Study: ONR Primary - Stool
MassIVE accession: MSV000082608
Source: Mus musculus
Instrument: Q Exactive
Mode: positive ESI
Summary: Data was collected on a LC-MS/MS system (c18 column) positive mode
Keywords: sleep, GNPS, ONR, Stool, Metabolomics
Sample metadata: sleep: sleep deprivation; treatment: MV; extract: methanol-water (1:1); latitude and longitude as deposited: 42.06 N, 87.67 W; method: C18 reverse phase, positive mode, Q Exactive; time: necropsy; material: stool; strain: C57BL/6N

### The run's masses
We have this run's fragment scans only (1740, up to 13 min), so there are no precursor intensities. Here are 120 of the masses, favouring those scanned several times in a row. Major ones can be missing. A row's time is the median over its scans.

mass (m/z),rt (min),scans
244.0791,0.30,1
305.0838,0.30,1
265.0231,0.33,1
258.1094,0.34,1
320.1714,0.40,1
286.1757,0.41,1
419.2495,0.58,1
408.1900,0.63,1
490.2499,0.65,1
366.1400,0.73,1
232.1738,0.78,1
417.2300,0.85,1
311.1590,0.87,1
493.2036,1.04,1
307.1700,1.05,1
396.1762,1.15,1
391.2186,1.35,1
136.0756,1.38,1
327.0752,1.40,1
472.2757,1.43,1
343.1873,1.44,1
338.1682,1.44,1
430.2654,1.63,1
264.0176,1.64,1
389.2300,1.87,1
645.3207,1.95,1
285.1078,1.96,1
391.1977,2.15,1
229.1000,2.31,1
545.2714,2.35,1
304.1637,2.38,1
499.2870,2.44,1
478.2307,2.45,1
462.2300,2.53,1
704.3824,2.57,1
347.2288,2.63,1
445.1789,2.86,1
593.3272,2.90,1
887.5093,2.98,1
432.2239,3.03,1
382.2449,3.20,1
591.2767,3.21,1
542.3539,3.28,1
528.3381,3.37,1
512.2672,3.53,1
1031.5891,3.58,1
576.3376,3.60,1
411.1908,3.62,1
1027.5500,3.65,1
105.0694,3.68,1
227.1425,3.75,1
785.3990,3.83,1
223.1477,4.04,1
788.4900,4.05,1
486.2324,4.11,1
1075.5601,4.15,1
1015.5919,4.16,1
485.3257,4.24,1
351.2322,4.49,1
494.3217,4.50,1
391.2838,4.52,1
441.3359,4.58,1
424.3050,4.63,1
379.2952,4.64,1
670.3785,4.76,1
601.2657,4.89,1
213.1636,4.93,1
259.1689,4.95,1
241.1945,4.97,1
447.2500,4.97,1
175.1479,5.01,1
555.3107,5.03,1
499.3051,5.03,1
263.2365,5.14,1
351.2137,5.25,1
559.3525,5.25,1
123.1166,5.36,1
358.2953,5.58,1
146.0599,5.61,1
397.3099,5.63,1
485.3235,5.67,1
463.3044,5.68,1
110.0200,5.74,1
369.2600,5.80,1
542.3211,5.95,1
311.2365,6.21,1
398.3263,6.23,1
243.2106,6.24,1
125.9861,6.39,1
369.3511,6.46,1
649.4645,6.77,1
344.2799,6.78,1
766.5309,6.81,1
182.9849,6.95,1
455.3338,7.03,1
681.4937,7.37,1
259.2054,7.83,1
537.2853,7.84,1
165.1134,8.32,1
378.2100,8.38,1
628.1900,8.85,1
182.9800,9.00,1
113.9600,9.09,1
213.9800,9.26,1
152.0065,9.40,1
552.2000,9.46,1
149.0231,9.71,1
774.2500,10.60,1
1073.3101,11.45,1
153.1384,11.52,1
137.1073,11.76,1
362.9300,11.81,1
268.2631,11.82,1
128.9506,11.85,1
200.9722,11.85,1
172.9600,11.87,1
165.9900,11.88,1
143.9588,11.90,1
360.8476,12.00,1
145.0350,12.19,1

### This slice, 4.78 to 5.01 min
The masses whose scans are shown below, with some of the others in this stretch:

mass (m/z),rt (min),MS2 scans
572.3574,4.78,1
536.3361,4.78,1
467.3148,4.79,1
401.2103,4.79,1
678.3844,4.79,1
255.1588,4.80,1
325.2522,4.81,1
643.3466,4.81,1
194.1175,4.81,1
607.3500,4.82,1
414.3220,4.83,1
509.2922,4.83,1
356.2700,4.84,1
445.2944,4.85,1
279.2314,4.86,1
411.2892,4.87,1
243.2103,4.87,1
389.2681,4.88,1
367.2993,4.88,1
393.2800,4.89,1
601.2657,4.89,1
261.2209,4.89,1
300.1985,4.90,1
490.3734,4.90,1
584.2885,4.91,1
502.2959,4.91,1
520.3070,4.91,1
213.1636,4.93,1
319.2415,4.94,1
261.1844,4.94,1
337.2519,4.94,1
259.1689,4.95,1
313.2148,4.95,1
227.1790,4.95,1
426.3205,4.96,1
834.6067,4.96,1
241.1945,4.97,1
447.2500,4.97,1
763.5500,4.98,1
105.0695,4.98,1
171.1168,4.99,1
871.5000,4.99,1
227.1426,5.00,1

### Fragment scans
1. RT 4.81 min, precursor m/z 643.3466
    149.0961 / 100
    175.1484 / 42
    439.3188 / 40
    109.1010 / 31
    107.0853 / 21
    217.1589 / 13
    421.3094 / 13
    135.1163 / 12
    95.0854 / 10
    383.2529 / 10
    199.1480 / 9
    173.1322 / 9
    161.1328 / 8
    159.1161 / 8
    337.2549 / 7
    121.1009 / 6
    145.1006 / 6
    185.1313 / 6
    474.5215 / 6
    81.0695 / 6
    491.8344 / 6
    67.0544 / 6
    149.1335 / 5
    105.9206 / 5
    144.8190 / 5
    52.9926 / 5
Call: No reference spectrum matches. Candidate ion formulas, none certain: C36H51O10+ 0.69. The first would be C36H50O10 as [M+H]+. Assuming C36H51O10+: peaks explained: 439.3188 C29H43O3+, 421.3094 C29H41O2+, 217.1589 C15H21O+, 199.1480 C15H19+, 175.1484 C13H19+, 173.1322 C13H17+, 161.1328 C12H17+, 159.1161 C12H15+, 149.0961 C10H13O+, 145.1006 C11H13+, 135.1163 C10H15+, 121.1009 C9H13+, 109.1010 C8H13+, 107.0853 C8H11+, 95.0854 C7H11+, 81.0695 C6H9+, 67.0544 C5H7+.

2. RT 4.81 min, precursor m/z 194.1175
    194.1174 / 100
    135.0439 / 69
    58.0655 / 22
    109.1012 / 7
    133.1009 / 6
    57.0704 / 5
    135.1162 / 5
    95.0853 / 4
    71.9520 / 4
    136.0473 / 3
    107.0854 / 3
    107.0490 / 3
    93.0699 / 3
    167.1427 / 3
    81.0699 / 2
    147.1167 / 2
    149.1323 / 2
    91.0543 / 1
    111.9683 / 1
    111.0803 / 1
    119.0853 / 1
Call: Ion formula C11H16NO2+; adduct and structure open.
Peak formulas, by exact mass:
  57.0704 = C4H9+
  58.0655 = C3H8N+
  93.0699 = C7H9+
  95.0853 = C7H11+ (loss of C4H5NO2)
  107.0490 = C7H7O+ (loss of C4H9NO)
  107.0854 = C8H11+ (loss of C3H5NO2)
  109.1012 = C8H13+ (loss of C3H3NO2)
  133.1009 = C10H13+ (loss of CH3NO2)
  135.0439 = C8H7O2+ (loss of C3H9N)
  135.1162 = C10H15+ (loss of CHNO2)
  194.1174 = C11H16NO2+ (precursor)

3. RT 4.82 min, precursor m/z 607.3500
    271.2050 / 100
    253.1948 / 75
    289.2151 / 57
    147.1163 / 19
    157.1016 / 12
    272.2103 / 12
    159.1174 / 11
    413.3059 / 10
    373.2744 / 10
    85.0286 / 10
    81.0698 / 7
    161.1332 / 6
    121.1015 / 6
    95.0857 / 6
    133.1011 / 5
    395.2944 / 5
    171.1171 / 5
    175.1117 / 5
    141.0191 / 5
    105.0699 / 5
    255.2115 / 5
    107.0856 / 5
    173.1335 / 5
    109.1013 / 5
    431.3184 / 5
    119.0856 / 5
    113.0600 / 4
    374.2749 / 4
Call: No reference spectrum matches. No confident formula. Small ions: 171.1171 C13H15+, 157.1016 C12H13+, 147.1163 C11H15+, 133.1011 C10H13+, 121.1015 C9H13+, 107.0856 C8H11+, 105.0699 C8H9+, 95.0857 C7H11+, 85.0286 C4H5O2+, 81.0698 C6H9+.

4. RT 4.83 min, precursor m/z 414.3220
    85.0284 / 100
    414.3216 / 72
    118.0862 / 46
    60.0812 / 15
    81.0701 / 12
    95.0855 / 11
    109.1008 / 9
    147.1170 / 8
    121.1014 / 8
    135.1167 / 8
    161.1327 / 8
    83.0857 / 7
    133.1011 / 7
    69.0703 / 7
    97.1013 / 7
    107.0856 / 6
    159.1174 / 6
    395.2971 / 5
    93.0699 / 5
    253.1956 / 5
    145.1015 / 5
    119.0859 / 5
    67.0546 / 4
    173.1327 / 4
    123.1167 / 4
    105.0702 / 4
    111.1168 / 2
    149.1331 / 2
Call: acylcarnitine; CAR 16:1;O; C23H43NO5; [M+H]+.
Peak formulas, by exact mass:
  60.0812 = C3H10N+
  67.0546 = C5H7+
  69.0703 = C5H9+
  81.0701 = C6H9+
  83.0857 = C6H11+
  85.0284 = C4H5O2+
  93.0699 = C7H9+
  95.0855 = C7H11+
  97.1013 = C7H13+
  105.0702 = C8H9+
  107.0856 = C8H11+
  109.1008 = C8H13+
  118.0862 = C5H12NO2+
  119.0859 = C9H11+
  121.1014 = C9H13+
  123.1167 = C9H15+
  133.1011 = C10H13+
  135.1167 = C10H15+
  145.1015 = C11H13+
  147.1170 = C11H15+
  159.1174 = C12H15+
  161.1327 = C12H17+
  173.1327 = C13H17+
  414.3216 = C23H44NO5+ (precursor)

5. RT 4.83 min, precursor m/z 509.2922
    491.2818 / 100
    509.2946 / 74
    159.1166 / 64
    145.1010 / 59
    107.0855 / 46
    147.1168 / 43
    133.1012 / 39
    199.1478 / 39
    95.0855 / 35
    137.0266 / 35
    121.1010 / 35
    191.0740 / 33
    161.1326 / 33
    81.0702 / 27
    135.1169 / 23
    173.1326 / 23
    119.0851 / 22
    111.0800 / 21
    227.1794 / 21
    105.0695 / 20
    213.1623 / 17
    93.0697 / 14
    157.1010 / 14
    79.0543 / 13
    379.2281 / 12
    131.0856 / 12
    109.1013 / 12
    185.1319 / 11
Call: Tentative composition C28H45O6S+. Class: Steroids and steroid derivatives.
Peak formulas, by exact mass:
  79.0543 = C6H7+
  81.0702 = C6H9+
  93.0697 = C7H9+
  95.0855 = C7H11+
  105.0695 = C8H9+
  107.0855 = C8H11+
  109.1013 = C8H13+
  111.0800 = C7H11O+
  119.0851 = C9H11+
  121.1010 = C9H13+
  131.0856 = C10H11+
  133.1012 = C10H13+
  135.1169 = C10H15+
  137.0266 = C4H9O3S+
  145.1010 = C11H13+
  147.1168 = C11H15+
  157.1010 = C12H13+
  159.1166 = C12H15+
  161.1326 = C12H17+
  173.1326 = C13H17+
  185.1319 = C14H17+
  191.0740 = C8H15O3S+
  199.1478 = C15H19+
  227.1794 = C17H23+
  491.2818 = C28H43O5S+ (loss of H2O)
  509.2946 = C28H45O6S+ (precursor)

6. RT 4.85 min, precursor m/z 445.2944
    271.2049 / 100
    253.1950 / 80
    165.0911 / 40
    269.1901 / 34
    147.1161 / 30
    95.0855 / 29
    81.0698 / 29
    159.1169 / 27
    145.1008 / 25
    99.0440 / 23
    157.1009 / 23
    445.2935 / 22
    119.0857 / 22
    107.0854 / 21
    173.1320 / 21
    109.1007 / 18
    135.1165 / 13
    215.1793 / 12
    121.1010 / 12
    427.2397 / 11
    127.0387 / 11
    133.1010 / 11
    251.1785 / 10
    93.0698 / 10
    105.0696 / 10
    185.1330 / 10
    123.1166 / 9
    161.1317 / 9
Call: Ion formula C27H41O5+; adduct and structure open. Class: Steroids and steroid derivatives.
Peak formulas, by exact mass:
  81.0698 = C6H9+
  93.0698 = C7H9+
  95.0855 = C7H11+
  99.0440 = C5H7O2+
  105.0696 = C8H9+
  107.0854 = C8H11+
  109.1007 = C8H13+
  119.0857 = C9H11+
  121.1010 = C9H13+
  123.1166 = C9H15+
  127.0387 = C6H7O3+
  133.1010 = C10H13+
  135.1165 = C10H15+
  145.1008 = C11H13+
  147.1161 = C11H15+
  157.1009 = C12H13+
  159.1169 = C12H15+
  161.1317 = C12H17+
  165.0911 = C10H13O2+
  173.1320 = C13H17+
  185.1330 = C14H17+
  215.1793 = C16H23+
  251.1785 = C19H23+
  253.1950 = C19H25+
  269.1901 = C19H25O+
  271.2049 = C19H27O+
  445.2935 = C27H41O5+ (precursor)

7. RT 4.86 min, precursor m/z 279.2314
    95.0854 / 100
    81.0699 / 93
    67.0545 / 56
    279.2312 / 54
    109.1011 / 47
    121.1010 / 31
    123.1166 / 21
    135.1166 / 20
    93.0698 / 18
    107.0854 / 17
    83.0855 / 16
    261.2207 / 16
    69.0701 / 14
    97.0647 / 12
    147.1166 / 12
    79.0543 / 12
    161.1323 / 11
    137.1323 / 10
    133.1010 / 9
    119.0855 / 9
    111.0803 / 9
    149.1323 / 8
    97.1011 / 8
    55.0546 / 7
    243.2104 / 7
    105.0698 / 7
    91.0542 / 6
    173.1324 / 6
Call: Ion formula C18H31O2+; adduct and structure open. Class: Fatty Acyls.
Peak formulas, by exact mass:
  55.0546 = C4H7+
  67.0545 = C5H7+
  69.0701 = C5H9+
  79.0543 = C6H7+
  81.0699 = C6H9+
  83.0855 = C6H11+
  91.0542 = C7H7+
  93.0698 = C7H9+
  95.0854 = C7H11+
  97.0647 = C6H9O+
  97.1011 = C7H13+
  105.0698 = C8H9+
  107.0854 = C8H11+
  109.1011 = C8H13+
  111.0803 = C7H11O+
  119.0855 = C9H11+
  121.1010 = C9H13+
  123.1166 = C9H15+
  133.1010 = C10H13+
  135.1166 = C10H15+
  137.1323 = C10H17+
  147.1166 = C11H15+
  149.1323 = C11H17+
  161.1323 = C12H17+
  243.2104 = C18H27+ (loss of 2 H2O)
  261.2207 = C18H29O+ (loss of H2O)
  279.2312 = C18H31O2+ (precursor)

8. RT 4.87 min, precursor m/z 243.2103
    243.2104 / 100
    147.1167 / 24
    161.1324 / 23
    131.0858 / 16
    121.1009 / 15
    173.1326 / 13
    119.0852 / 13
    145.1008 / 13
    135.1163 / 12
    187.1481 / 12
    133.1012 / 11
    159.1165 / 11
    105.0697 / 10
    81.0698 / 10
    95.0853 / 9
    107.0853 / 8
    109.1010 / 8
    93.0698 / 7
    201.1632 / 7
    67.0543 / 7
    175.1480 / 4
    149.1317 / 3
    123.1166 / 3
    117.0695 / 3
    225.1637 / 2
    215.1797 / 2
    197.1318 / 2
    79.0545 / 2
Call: Ion formula C18H27+; adduct and structure open.
Peak formulas, by exact mass:
  67.0543 = C5H7+
  79.0545 = C6H7+
  81.0698 = C6H9+
  93.0698 = C7H9+
  95.0853 = C7H11+
  105.0697 = C8H9+
  107.0853 = C8H11+
  109.1010 = C8H13+
  117.0695 = C9H9+
  119.0852 = C9H11+
  121.1009 = C9H13+
  123.1166 = C9H15+
  131.0858 = C10H11+
  133.1012 = C10H13+
  135.1163 = C10H15+
  145.1008 = C11H13+ (loss of C7H14)
  147.1167 = C11H15+ (loss of C7H12)
  149.1317 = C11H17+ (loss of C7H10)
  159.1165 = C12H15+ (loss of C6H12)
  161.1324 = C12H17+ (loss of C6H10)
  173.1326 = C13H17+ (loss of C5H10)
  175.1480 = C13H19+ (loss of C5H8)
  187.1481 = C14H19+ (loss of C4H8)
  201.1632 = C15H21+ (loss of C3H6)
  215.1797 = C16H23+ (loss of C2H4)
  243.2104 = C18H27+ (precursor)

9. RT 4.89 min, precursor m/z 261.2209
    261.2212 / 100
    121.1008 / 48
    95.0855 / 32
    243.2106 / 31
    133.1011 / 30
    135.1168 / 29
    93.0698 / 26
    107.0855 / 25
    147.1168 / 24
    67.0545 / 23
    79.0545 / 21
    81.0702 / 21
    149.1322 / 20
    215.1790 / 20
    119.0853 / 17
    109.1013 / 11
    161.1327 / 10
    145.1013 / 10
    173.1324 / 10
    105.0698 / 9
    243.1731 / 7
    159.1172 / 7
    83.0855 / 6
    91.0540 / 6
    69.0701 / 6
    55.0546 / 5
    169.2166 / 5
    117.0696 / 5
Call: Ion formula C18H29O+; adduct and structure open.
Peak formulas, by exact mass:
  55.0546 = C4H7+
  67.0545 = C5H7+
  69.0701 = C5H9+
  79.0545 = C6H7+
  81.0702 = C6H9+
  83.0855 = C6H11+
  91.0540 = C7H7+
  93.0698 = C7H9+
  95.0855 = C7H11+
  105.0698 = C8H9+
  107.0855 = C8H11+
  109.1013 = C8H13+
  117.0696 = C9H9+
  119.0853 = C9H11+
  121.1008 = C9H13+
  133.1011 = C10H13+
  135.1168 = C10H15+
  145.1013 = C11H13+
  147.1168 = C11H15+
  149.1322 = C11H17+
  159.1172 = C12H15+
  161.1327 = C12H17+
  173.1324 = C13H17+ (loss of C5H12O)
  215.1790 = C16H23+ (loss of C2H6O)
  243.2106 = C18H27+ (loss of H2O)
  261.2212 = C18H29O+ (precursor)

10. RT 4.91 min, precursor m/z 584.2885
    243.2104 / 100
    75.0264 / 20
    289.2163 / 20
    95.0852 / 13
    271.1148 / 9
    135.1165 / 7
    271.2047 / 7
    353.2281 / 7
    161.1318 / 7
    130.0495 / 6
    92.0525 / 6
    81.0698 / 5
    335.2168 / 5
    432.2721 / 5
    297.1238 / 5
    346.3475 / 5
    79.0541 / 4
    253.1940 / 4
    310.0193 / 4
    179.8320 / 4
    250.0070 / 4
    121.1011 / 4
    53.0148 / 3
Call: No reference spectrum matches. Candidate ion formulas, none certain: C29H46NO9S+ 0.63. Assuming C29H46NO9S+: fragment formulas: 353.2281 C24H33S+, 310.0193 C12H8NO9+, 289.2163 C19H29O2+, 271.2047 C19H27O+, 271.1148 C17H19OS+, 253.1940 C19H25+, 243.2104 C18H27+, 161.1318 C12H17+, 135.1165 C10H15+, 130.0495 C5H8NO3+, 95.0852 C7H11+, 92.0525 C3H10NS+, 81.0698 C6H9+, 79.0541 C6H7+, 75.0264 C3H7S+.

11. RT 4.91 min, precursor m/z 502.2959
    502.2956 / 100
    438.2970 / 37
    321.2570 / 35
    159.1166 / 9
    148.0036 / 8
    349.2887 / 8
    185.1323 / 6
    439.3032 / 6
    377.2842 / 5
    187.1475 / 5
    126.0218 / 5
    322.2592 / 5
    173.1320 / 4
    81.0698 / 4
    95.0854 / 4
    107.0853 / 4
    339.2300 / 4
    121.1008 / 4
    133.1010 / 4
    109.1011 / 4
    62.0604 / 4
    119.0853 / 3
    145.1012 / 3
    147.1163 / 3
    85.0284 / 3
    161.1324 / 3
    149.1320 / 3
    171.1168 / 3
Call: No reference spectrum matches. No confident formula. Small ions: 173.1320 C13H17+, 171.1168 C13H15+, 161.1324 C12H17+, 159.1166 C12H15+, 149.1320 C11H17+, 147.1163 C11H15+, 145.1012 C11H13+, 133.1010 C10H13+, 121.1008 C9H13+, 119.0853 C9H11+, 109.1011 C8H13+, 107.0853 C8H11+, 95.0854 C7H11+, 85.0284 C4H5O2+, 81.0698 C6H9+, 62.0604 C2H8NO+.

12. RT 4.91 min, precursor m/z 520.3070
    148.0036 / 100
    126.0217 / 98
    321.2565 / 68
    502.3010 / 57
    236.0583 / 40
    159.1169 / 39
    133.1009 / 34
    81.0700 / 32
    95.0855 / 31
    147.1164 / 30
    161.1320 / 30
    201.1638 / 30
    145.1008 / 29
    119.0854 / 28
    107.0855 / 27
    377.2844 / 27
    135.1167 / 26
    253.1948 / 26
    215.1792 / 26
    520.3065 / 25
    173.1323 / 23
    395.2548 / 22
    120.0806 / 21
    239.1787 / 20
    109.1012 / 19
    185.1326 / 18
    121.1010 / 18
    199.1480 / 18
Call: Tentative composition C29H46NO5S+.
Peak formulas, by exact mass:
  81.0700 = C6H9+
  95.0855 = C7H11+
  107.0855 = C8H11+
  109.1012 = C8H13+
  119.0854 = C9H11+
  120.0806 = C8H10N+
  121.1010 = C9H13+
  126.0217 = C2H8NO3S+
  133.1009 = C10H13+
  135.1167 = C10H15+
  145.1008 = C11H13+
  147.1164 = C11H15+
  159.1169 = C12H15+
  161.1320 = C12H17+
  173.1323 = C13H17+
  185.1326 = C14H17+
  199.1480 = C15H19+
  201.1638 = C15H21+
  215.1792 = C16H23+
  236.0583 = C8H14NO5S+
  239.1787 = C18H23+
  253.1948 = C19H25+
  321.2565 = C24H33+
  377.2844 = C27H37O+
  520.3065 = C29H46NO5S+ (precursor)

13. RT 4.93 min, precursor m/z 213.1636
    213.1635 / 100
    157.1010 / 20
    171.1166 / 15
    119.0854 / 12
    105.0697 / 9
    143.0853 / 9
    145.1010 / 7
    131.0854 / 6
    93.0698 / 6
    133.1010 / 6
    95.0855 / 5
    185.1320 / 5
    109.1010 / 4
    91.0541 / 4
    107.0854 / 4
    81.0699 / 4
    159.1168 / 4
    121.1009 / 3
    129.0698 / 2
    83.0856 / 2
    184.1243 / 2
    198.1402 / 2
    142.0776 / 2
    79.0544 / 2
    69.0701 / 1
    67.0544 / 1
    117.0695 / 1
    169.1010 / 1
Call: Ion formula C16H21+; adduct and structure open.
Peak formulas, by exact mass:
  67.0544 = C5H7+
  69.0701 = C5H9+
  79.0544 = C6H7+
  81.0699 = C6H9+
  83.0856 = C6H11+
  91.0541 = C7H7+
  93.0698 = C7H9+
  95.0855 = C7H11+
  105.0697 = C8H9+
  107.0854 = C8H11+
  109.1010 = C8H13+
  117.0695 = C9H9+ (loss of C7H12)
  119.0854 = C9H11+ (loss of C7H10)
  121.1009 = C9H13+ (loss of C7H8)
  129.0698 = C10H9+ (loss of C6H12)
  131.0854 = C10H11+ (loss of C6H10)
  133.1010 = C10H13+ (loss of C6H8)
  143.0853 = C11H11+ (loss of C5H10)
  145.1010 = C11H13+ (loss of C5H8)
  157.1010 = C12H13+ (loss of C4H8)
  159.1168 = C12H15+ (loss of C4H6)
  169.1010 = C13H13+ (loss of C3H8)
  171.1166 = C13H15+ (loss of C3H6)
  184.1243 = C14H16+•
  185.1320 = C14H17+ (loss of C2H4)
  198.1402 = C15H18+•
  213.1635 = C16H21+ (precursor)

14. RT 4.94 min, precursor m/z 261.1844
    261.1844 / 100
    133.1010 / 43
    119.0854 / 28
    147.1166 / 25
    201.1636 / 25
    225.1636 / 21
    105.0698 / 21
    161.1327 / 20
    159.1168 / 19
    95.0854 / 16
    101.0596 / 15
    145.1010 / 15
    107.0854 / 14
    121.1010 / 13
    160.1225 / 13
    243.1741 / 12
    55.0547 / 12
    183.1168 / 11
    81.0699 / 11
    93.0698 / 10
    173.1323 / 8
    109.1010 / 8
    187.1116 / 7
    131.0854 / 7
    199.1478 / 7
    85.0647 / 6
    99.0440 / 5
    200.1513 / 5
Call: Ion formula C17H25O2+; adduct and structure open.
Peak formulas, by exact mass:
  55.0547 = C4H7+
  81.0699 = C6H9+
  85.0647 = C5H9O+
  93.0698 = C7H9+
  95.0854 = C7H11+
  99.0440 = C5H7O2+
  101.0596 = C5H9O2+
  105.0698 = C8H9+
  107.0854 = C8H11+
  109.1010 = C8H13+
  119.0854 = C9H11+
  121.1010 = C9H13+
  131.0854 = C10H11+
  133.1010 = C10H13+
  145.1010 = C11H13+
  147.1166 = C11H15+
  159.1168 = C12H15+
  161.1327 = C12H17+
  173.1323 = C13H17+ (loss of C4H8O2)
  183.1168 = C14H15+
  187.1116 = C13H15O+ (loss of C4H10O)
  199.1478 = C15H19+ (loss of C2H6O2)
  201.1636 = C15H21+ (loss of C2H4O2)
  225.1636 = C17H21+ (loss of 2 H2O)
  243.1741 = C17H23O+ (loss of H2O)
  261.1844 = C17H25O2+ (precursor)

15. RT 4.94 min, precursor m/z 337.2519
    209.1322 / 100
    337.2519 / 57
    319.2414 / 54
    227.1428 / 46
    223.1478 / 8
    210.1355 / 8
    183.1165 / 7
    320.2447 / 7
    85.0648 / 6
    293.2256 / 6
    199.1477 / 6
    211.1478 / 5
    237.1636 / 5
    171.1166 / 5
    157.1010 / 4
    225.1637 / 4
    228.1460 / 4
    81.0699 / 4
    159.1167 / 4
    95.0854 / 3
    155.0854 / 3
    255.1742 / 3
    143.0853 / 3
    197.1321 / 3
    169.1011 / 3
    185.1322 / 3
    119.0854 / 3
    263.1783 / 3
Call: Tentative composition C24H33O+.
Peak formulas, by exact mass:
  85.0648 = C5H9O+
  157.1010 = C12H13+
  171.1166 = C13H15+
  183.1165 = C14H15+
  199.1477 = C15H19+
  209.1322 = C16H17+
  211.1478 = C16H19+
  223.1478 = C17H19+
  225.1637 = C17H21+
  227.1428 = C16H19O+
  237.1636 = C18H21+
  293.2256 = C22H29+ (loss of C2H4O)
  319.2414 = C24H31+ (loss of H2O)
  337.2519 = C24H33O+ (precursor)

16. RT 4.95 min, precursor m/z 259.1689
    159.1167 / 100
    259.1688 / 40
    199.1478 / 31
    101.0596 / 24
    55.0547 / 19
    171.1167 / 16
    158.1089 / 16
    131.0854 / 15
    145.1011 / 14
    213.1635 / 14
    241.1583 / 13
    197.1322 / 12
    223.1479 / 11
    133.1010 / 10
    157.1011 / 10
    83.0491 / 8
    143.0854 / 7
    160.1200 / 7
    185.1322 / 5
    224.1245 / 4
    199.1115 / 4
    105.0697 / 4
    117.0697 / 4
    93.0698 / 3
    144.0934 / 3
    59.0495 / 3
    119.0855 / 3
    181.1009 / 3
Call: Ion formula C17H23O2+; adduct and structure open.
Peak formulas, by exact mass:
  55.0547 = C4H7+
  83.0491 = C5H7O+
  101.0596 = C5H9O2+
  105.0697 = C8H9+
  131.0854 = C10H11+
  133.1010 = C10H13+
  143.0854 = C11H11+
  145.1011 = C11H13+
  157.1011 = C12H13+
  158.1089 = C12H14+•
  159.1167 = C12H15+
  171.1167 = C13H15+ (loss of C4H8O2)
  185.1322 = C14H17+ (loss of C3H6O2)
  197.1322 = C15H17+ (loss of C2H6O2)
  199.1115 = C14H15O+ (loss of C3H8O)
  199.1478 = C15H19+ (loss of C2H4O2)
  213.1635 = C16H21+ (loss of CH2O2)
  223.1479 = C17H19+ (loss of 2 H2O)
  241.1583 = C17H21O+ (loss of H2O)
  259.1688 = C17H23O2+ (precursor)

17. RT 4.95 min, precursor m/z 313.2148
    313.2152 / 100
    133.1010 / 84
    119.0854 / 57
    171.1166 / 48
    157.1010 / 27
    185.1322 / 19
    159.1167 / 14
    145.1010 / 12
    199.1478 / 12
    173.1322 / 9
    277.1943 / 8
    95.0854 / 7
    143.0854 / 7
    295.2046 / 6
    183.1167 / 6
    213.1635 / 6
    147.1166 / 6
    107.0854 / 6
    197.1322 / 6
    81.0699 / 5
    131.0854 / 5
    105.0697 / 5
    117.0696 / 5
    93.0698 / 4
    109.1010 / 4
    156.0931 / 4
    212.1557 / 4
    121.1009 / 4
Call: Tentative composition C21H29O2+.
Peak formulas, by exact mass:
  81.0699 = C6H9+
  93.0698 = C7H9+
  95.0854 = C7H11+
  105.0697 = C8H9+
  107.0854 = C8H11+
  109.1010 = C8H13+
  117.0696 = C9H9+
  119.0854 = C9H11+
  121.1009 = C9H13+
  131.0854 = C10H11+
  133.1010 = C10H13+
  143.0854 = C11H11+
  145.1010 = C11H13+
  147.1166 = C11H15+
  157.1010 = C12H13+
  159.1167 = C12H15+
  171.1166 = C13H15+
  173.1322 = C13H17+
  183.1167 = C14H15+
  185.1322 = C14H17+
  197.1322 = C15H17+
  199.1478 = C15H19+
  213.1635 = C16H21+
  277.1943 = C21H25+ (loss of 2 H2O)
  295.2046 = C21H27O+ (loss of H2O)
  313.2152 = C21H29O2+ (precursor)

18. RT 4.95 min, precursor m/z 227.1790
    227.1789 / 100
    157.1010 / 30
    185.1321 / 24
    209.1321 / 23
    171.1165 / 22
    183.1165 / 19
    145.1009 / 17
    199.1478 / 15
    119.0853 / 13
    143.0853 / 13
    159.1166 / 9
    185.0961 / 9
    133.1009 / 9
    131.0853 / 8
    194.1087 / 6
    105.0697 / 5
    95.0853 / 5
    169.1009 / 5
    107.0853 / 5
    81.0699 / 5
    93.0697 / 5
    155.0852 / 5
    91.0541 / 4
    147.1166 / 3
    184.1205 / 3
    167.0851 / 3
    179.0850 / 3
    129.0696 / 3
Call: Ion formula C17H23+; adduct and structure open.
Peak formulas, by exact mass:
  81.0699 = C6H9+
  91.0541 = C7H7+
  93.0697 = C7H9+
  95.0853 = C7H11+
  105.0697 = C8H9+
  107.0853 = C8H11+
  119.0853 = C9H11+
  129.0696 = C10H9+ (loss of C7H14)
  131.0853 = C10H11+ (loss of C7H12)
  133.1009 = C10H13+ (loss of C7H10)
  143.0853 = C11H11+ (loss of C6H12)
  145.1009 = C11H13+ (loss of C6H10)
  147.1166 = C11H15+ (loss of C6H8)
  155.0852 = C12H11+ (loss of C5H12)
  157.1010 = C12H13+ (loss of C5H10)
  159.1166 = C12H15+ (loss of C5H8)
  169.1009 = C13H13+ (loss of C4H10)
  171.1165 = C13H15+ (loss of C4H8)
  183.1165 = C14H15+ (loss of C3H8)
  185.1321 = C14H17+ (loss of C3H6)
  199.1478 = C15H19+ (loss of C2H4)
  227.1789 = C17H23+ (precursor)

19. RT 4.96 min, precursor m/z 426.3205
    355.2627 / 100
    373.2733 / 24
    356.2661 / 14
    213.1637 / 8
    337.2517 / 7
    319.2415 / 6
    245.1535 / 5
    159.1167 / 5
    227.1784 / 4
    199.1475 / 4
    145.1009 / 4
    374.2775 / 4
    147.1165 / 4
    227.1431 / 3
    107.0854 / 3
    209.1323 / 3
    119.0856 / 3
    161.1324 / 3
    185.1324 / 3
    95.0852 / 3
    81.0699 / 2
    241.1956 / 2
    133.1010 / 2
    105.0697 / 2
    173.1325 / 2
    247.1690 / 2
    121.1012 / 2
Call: Putatively cholic acid (C24H40O5, [M+NH4]+): CC(CCC(=O)O)C1CCC2C3C(O)CC4CC(O)CCC4(C)C3CC(O)C12C. (Lipids and lipid-like molecules / Steroids and steroid derivatives).
Peak formulas, by exact mass:
  81.0699 = C6H9+
  95.0852 = C7H11+
  105.0697 = C8H9+
  107.0854 = C8H11+
  119.0856 = C9H11+
  121.1012 = C9H13+
  133.1010 = C10H13+
  145.1009 = C11H13+
  147.1165 = C11H15+
  159.1167 = C12H15+
  161.1324 = C12H17+
  173.1325 = C13H17+
  185.1324 = C14H17+
  199.1475 = C15H19+
  209.1323 = C16H17+
  213.1637 = C16H21+
  227.1431 = C16H19O+
  227.1784 = C17H23+
  337.2517 = C24H33O+
  355.2627 = C24H35O2+
  373.2733 = C24H37O3+ (loss of 2 H2O + NH3)

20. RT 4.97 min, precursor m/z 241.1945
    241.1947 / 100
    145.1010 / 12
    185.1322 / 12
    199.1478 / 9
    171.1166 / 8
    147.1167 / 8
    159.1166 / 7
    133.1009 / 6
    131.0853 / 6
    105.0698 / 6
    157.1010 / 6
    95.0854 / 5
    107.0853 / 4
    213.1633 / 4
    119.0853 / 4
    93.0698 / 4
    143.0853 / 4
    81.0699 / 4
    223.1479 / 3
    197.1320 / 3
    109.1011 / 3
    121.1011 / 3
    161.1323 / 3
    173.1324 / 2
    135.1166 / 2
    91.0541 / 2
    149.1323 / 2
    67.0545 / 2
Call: Ion formula C18H25+; adduct and structure open.
Ranked candidates for C18H28O2 [M+H-2H2O]+:
  Bolandiol, CC12CCC3C4CCC(O)C=C4CCC3C1CCC2O, p=15%
  none of these, p=85%
Peak formulas, by exact mass:
  67.0545 = C5H7+
  81.0699 = C6H9+
  91.0541 = C7H7+
  93.0698 = C7H9+
  95.0854 = C7H11+
  105.0698 = C8H9+
  107.0853 = C8H11+
  109.1011 = C8H13+
  119.0853 = C9H11+
  121.1011 = C9H13+
  131.0853 = C10H11+
  133.1009 = C10H13+
  135.1166 = C10H15+
  143.0853 = C11H11+ (loss of C7H14)
  145.1010 = C11H13+ (loss of C7H12)
  147.1167 = C11H15+ (loss of C7H10)
  149.1323 = C11H17+ (loss of C7H8)
  157.1010 = C12H13+ (loss of C6H12)
  159.1166 = C12H15+ (loss of C6H10)
  161.1323 = C12H17+ (loss of C6H8)
  171.1166 = C13H15+ (loss of C5H10)
  173.1324 = C13H17+ (loss of C5H8)
  185.1322 = C14H17+ (loss of C4H8)
  197.1320 = C15H17+ (loss of C3H8)
  199.1478 = C15H19+ (loss of C3H6)
  213.1633 = C16H21+ (loss of C2H4)
  241.1947 = C18H25+ (precursor)

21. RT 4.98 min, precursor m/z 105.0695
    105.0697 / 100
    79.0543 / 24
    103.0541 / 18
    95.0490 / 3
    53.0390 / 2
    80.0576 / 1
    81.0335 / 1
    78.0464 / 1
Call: Ion formula C8H9+; adduct and structure open.
Peak formulas, by exact mass:
  53.0390 = C4H5+ (loss of C4H4)
  79.0543 = C6H7+ (loss of C2H2)
  105.0697 = C8H9+ (precursor)

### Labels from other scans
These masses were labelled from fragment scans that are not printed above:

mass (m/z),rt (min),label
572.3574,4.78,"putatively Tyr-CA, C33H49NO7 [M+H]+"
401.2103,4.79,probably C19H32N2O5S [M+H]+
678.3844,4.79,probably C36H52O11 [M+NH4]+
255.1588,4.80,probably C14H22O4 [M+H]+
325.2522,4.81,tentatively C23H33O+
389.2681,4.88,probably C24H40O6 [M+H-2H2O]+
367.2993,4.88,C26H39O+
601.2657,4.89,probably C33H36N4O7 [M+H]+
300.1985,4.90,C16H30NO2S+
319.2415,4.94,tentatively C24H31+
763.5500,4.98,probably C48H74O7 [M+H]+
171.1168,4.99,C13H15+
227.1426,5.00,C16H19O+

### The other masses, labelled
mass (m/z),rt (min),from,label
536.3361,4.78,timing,probably [M+H-2H2O]+ of the molecule that gives 572.3574 (putatively Tyr-CA)
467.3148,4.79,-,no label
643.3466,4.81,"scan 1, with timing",probably [M+H-H2O]+ of the molecule that gives 678.3844 (C36H52O11)
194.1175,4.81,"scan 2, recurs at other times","C11H16NO2+ (perhaps background, or a peak's tail)"
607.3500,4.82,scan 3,no label
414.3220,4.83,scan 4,"CAR 16:1;O, C23H43NO5 [M+H]+"
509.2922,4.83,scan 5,tentatively C28H45O6S+
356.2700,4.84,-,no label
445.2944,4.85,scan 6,C27H41O5+
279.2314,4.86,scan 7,C18H31O2+
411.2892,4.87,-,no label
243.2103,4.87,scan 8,C18H27+
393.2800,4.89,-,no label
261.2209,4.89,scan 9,C18H29O+
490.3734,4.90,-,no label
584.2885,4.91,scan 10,no label
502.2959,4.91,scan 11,no label
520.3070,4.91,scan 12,tentatively C29H46NO5S+
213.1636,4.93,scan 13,C16H21+
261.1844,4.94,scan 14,C17H25O2+
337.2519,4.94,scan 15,tentatively C24H33O+
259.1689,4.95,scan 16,C17H23O2+
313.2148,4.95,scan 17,tentatively C21H29O2+
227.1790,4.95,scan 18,C17H23+
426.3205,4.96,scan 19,"putatively cholic acid, C24H40O5 [M+NH4]+"
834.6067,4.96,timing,probably [2M+NH4]+ of the molecule that gives 426.3205 (putatively cholic acid)
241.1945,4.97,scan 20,C18H25+
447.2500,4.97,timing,probably [M+K]+ of the molecule that gives 426.3205 (putatively cholic acid)
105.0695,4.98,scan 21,C8H9+
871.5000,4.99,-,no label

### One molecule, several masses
- At 4.78 min, 2 masses probably come from one molecule, putatively Tyr-CA (C33H49NO7): 572.3574 [M+H]+ and 536.3361 [M+H-2H2O]+.
- At 4.79 min, 2 masses probably come from one molecule, C36H52O11: 678.3844 [M+NH4]+ and 643.3466 [M+H-H2O]+.
- At 4.96 min, 3 masses probably come from one molecule, putatively cholic acid (C24H40O5): 426.3205 [M+NH4]+, 447.2500 [M+K]+ and 834.6067 [2M+NH4]+.